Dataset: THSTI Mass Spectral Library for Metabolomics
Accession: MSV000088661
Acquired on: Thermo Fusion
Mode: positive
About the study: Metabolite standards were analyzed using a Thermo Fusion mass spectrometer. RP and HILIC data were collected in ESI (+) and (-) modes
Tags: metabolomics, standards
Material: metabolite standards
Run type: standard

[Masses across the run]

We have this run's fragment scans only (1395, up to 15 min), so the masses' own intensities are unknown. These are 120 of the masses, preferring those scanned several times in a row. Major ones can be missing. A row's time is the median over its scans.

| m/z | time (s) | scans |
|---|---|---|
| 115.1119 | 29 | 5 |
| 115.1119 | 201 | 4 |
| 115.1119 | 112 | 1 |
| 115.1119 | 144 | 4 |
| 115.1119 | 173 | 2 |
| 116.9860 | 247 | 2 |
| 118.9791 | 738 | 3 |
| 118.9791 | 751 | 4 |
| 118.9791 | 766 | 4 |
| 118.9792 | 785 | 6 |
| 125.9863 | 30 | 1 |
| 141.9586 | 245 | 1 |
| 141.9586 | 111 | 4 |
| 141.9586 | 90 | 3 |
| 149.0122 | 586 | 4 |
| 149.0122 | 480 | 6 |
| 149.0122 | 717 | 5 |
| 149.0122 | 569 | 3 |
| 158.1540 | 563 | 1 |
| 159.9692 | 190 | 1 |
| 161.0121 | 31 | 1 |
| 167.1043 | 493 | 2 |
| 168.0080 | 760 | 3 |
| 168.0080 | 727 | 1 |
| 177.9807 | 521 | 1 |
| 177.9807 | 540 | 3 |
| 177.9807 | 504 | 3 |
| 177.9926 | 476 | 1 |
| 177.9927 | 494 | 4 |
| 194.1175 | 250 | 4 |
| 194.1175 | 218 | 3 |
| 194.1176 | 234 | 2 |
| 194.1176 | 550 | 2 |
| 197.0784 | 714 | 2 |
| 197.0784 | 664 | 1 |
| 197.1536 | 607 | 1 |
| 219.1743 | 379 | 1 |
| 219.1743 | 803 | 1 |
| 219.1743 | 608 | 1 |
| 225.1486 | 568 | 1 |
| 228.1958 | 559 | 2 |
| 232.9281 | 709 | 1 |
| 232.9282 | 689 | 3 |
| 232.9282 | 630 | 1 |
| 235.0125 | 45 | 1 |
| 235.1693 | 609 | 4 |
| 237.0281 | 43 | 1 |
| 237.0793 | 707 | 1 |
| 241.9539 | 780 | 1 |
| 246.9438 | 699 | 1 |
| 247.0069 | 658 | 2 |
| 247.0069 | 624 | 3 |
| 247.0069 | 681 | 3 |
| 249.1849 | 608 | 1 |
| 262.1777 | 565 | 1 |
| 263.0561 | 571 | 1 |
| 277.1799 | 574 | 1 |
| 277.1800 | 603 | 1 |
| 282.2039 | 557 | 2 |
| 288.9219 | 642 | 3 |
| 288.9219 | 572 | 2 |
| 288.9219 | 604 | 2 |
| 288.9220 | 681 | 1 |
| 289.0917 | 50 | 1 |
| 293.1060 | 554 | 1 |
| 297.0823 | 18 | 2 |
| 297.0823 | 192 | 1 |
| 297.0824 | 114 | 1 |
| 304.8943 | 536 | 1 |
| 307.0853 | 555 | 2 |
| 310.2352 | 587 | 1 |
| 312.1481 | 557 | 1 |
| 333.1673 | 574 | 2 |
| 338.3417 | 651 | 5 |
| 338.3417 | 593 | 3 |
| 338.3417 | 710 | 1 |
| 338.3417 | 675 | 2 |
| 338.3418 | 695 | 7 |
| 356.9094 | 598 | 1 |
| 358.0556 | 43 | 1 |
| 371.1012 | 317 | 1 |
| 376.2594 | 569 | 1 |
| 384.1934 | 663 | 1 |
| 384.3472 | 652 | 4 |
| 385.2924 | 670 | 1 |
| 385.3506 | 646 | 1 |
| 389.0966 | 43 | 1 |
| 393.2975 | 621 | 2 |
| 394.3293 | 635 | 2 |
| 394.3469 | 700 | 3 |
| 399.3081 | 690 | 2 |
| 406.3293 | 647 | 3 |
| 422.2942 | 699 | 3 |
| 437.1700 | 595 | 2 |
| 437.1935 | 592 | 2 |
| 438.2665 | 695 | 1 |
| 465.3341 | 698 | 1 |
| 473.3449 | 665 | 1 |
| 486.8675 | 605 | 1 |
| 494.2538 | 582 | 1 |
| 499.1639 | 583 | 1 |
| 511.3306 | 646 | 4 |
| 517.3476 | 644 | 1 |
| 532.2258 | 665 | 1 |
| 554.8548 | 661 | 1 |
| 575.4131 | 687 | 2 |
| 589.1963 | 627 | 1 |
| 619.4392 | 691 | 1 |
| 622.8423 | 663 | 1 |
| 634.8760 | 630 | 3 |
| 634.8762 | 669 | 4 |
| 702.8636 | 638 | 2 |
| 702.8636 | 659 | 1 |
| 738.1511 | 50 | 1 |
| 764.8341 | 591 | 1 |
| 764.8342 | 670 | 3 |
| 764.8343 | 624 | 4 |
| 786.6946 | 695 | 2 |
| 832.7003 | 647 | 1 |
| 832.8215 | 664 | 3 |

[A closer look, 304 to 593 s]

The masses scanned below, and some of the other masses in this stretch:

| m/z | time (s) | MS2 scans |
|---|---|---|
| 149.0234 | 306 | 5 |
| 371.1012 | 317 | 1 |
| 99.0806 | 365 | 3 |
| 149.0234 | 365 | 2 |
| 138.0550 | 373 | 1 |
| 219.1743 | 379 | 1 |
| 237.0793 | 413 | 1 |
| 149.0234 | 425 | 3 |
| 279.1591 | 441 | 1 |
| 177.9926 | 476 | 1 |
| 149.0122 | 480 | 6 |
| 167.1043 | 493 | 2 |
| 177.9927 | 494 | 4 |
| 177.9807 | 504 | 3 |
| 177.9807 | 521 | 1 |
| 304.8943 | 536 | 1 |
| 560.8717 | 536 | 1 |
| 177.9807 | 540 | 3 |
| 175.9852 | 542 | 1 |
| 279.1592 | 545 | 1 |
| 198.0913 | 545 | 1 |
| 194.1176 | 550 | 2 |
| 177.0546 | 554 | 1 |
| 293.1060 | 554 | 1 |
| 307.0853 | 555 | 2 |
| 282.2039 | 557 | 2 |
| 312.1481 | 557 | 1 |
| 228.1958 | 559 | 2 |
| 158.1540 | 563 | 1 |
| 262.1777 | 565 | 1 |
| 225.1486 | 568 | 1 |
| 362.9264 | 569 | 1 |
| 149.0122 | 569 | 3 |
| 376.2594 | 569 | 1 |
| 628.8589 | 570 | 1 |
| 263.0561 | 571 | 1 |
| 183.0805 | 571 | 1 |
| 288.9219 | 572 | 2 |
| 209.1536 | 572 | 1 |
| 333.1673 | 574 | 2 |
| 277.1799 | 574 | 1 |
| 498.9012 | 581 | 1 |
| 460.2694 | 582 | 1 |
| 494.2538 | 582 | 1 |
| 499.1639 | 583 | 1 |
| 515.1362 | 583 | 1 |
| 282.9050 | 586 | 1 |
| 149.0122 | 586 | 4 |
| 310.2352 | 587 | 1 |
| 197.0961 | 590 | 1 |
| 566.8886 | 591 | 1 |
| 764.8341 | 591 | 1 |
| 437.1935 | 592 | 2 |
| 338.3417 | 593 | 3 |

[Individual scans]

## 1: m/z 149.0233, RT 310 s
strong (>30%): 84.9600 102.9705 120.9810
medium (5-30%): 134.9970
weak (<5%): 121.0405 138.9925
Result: Probably not a sample metabolite as such: calcium adduct ion, CaC2H9N2O3+. This scan alone may not settle the call. Estimated probability 0.75.

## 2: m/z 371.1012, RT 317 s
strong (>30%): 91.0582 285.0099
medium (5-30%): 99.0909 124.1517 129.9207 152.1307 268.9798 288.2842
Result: Likely siloxane background ion. Estimated probability 0.95.

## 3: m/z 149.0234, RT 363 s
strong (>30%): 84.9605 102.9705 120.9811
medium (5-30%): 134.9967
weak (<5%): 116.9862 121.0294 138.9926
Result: Ion formula C8H5O3+; adduct and structure open. May be an in-source fragment. Much of the strong signal is not assigned to this ion.

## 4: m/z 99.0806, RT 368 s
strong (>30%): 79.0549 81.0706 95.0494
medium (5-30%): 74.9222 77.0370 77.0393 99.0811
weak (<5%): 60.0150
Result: Mass differences fit H2O to 81.0706. Ion C6H11O+, likely [M+H]+ of C6H10O; structure open.

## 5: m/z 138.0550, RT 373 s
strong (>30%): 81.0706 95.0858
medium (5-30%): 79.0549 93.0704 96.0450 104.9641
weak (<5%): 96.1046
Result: Peaks explained: 96.0450 C5H6NO+, 79.0549 C6H7+. Ion formula C7H8NO2+; adduct and structure open. Much of the strong signal is not assigned to this ion.

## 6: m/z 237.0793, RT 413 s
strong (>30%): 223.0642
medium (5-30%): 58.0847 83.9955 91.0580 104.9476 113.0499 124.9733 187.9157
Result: Likely siloxane background ion. This scan alone may not settle the call. Estimated probability 0.93.

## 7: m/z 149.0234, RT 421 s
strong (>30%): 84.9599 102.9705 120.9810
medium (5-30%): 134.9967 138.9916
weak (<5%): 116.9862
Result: Tentative composition C8H5O3+. May be an in-source fragment. Much of the strong signal is not assigned to this ion.

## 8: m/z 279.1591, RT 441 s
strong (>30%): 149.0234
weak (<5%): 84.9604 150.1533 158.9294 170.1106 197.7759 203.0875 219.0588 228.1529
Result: Ion C16H23O4+, likely [M+H]+ of C16H22O4; structure open. Estimated probability 0.98. Class: Benzene and substituted derivatives.

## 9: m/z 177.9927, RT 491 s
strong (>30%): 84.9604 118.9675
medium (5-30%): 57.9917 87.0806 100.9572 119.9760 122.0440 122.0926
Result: Likely inorganic or metal-containing ion. Estimated probability 0.80.

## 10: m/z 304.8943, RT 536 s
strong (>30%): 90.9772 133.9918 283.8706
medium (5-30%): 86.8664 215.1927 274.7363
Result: Likely inorganic or metal-containing ion. Estimated probability 0.65.

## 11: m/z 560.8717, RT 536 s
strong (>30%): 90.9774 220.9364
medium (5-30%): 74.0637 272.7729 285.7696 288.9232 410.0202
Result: Likely inorganic or metal-containing ion. Estimated probability 0.80.

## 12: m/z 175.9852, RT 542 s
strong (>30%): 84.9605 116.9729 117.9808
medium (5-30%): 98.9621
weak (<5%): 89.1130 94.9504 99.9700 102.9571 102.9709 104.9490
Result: Likely inorganic or metal-containing ion. Estimated probability 0.80.

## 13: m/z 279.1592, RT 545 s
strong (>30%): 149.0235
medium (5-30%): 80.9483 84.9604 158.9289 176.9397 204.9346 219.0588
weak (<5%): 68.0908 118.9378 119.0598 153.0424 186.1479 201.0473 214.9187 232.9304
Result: Ion C16H23O4+, likely [M+H]+ of C16H22O4; structure open. Estimated probability 0.99. Class: Benzene and substituted derivatives.

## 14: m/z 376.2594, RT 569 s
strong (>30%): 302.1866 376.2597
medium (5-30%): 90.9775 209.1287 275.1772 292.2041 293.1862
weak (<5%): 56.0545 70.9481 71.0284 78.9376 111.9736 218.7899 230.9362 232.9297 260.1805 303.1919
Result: Tentatively CC(C)(C)C(=O)Nc1cc(NC(=O)C(C)(C)C)cc(NC(=O)C(C)(C)C)c1 (C21H33N3O3, [M+H]+). Estimated probability 0.65. Class: Benzene and substituted derivatives. This scan alone may not settle the call.
Ranked candidates for C21H33N3O3 [M+H]+: CC(C)(C)C(=O)Nc1cc(NC(=O)C(C)(C)C)cc(NC(=O)C(C)(C)C)c1 0.65; other 0.35

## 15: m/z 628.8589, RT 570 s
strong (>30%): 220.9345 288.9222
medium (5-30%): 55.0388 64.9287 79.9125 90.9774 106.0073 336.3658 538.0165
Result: Likely inorganic or metal-containing ion. Estimated probability 0.80.

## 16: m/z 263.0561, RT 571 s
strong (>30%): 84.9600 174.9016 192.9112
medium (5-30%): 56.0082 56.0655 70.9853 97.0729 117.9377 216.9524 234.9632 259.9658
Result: Likely inorganic or metal-containing ion. Estimated probability 0.80.

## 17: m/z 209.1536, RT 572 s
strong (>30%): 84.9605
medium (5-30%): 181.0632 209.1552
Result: Ion formula C13H21O2+; adduct and structure open. This scan alone may not settle the call. Much of the strong signal is not assigned to this ion.

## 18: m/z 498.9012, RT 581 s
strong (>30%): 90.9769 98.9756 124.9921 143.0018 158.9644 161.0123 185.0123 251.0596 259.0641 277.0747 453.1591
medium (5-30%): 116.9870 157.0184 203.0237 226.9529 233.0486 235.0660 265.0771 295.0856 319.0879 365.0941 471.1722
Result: Likely salt cluster ion. This scan alone may not settle the call. Estimated probability 0.94.

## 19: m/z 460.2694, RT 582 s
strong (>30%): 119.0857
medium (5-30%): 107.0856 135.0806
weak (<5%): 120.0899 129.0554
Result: Tentative composition C26H38NO6+. This scan alone may not settle the call. Estimated probability 0.78.

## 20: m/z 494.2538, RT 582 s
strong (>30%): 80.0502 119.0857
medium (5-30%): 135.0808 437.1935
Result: Small ions: 135.0808 C9H11O+, 119.0857 C9H11+. No formula scored well. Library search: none.

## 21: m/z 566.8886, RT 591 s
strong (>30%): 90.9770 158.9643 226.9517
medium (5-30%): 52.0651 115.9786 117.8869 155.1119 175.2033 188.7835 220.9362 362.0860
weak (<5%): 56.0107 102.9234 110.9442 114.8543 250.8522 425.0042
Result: Likely salt cluster ion. Estimated probability 0.80.

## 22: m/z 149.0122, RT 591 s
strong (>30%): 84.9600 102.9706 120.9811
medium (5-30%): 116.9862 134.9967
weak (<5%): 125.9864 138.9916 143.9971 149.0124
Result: Likely inorganic or metal-containing ion. Estimated probability 0.80.

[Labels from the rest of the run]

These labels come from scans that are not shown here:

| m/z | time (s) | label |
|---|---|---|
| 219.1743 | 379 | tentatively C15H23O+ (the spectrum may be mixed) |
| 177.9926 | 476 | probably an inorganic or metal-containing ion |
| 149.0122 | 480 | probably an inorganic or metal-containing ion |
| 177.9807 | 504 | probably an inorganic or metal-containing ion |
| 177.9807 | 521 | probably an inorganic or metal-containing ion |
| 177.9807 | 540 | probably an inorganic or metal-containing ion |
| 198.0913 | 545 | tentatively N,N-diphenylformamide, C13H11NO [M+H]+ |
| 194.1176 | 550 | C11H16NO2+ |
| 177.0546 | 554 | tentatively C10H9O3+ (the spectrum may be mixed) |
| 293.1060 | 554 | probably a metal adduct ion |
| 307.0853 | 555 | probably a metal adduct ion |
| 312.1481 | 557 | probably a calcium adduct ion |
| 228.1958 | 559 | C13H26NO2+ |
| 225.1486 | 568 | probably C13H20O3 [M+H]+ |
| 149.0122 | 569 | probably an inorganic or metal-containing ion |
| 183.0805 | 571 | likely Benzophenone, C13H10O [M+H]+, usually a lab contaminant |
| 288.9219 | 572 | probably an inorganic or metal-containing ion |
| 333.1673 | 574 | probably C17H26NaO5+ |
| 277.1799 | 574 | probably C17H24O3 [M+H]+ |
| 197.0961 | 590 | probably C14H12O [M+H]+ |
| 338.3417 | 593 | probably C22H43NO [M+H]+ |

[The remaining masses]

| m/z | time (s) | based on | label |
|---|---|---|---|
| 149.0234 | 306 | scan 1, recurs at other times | probably a calcium adduct ion (perhaps background, or a peak's tail) |
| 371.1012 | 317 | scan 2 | probably a siloxane background ion |
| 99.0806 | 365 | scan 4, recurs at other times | probably C6H10O [M+H]+ (perhaps background, or a peak's tail) |
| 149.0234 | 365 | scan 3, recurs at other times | probably C8H5O3+ (the spectrum may be mixed) (perhaps background, or a peak's tail) |
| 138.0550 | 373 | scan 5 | probably C7H8NO2+ (the spectrum may be mixed) |
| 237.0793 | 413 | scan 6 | probably a siloxane background ion |
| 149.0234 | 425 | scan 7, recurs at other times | tentatively C8H5O3+ (the spectrum may be mixed) (perhaps background, or a peak's tail) |
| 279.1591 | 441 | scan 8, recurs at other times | probably C16H22O4 [M+H]+ (perhaps background, or a peak's tail) |
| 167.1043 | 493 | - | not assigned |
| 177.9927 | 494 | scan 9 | probably an inorganic or metal-containing ion |
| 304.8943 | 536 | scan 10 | probably an inorganic or metal-containing ion |
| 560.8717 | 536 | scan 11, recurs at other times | probably an inorganic or metal-containing ion (perhaps background, or a peak's tail) |
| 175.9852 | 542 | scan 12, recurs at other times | probably an inorganic or metal-containing ion (perhaps background, or a peak's tail) |
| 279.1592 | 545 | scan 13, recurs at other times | probably C16H22O4 [M+H]+ (perhaps background, or a peak's tail) |
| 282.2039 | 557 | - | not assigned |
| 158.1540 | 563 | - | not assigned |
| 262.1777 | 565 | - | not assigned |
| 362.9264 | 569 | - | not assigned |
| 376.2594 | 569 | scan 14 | tentatively CC(C)(C)C(=O)Nc1cc(NC(=O)C(C)(C)C)cc(NC(=O)C(C)(C)C)c1, C21H33N3O3 [M+H]+, usually a lab contaminant |
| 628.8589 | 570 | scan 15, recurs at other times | probably an inorganic or metal-containing ion (perhaps background, or a peak's tail) |
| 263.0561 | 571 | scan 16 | probably an inorganic or metal-containing ion |
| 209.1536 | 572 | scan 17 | probably C13H21O2+ (the spectrum may be mixed) |
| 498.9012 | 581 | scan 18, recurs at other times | probably a salt cluster ion (perhaps background, or a peak's tail) |
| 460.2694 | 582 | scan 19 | tentatively C26H38NO6+ |
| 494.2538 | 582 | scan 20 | not assigned |
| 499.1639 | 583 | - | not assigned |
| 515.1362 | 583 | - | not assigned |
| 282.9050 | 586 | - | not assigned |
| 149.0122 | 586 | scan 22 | probably an inorganic or metal-containing ion |
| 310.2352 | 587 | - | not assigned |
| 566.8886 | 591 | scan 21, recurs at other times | probably a salt cluster ion (perhaps background, or a peak's tail) |
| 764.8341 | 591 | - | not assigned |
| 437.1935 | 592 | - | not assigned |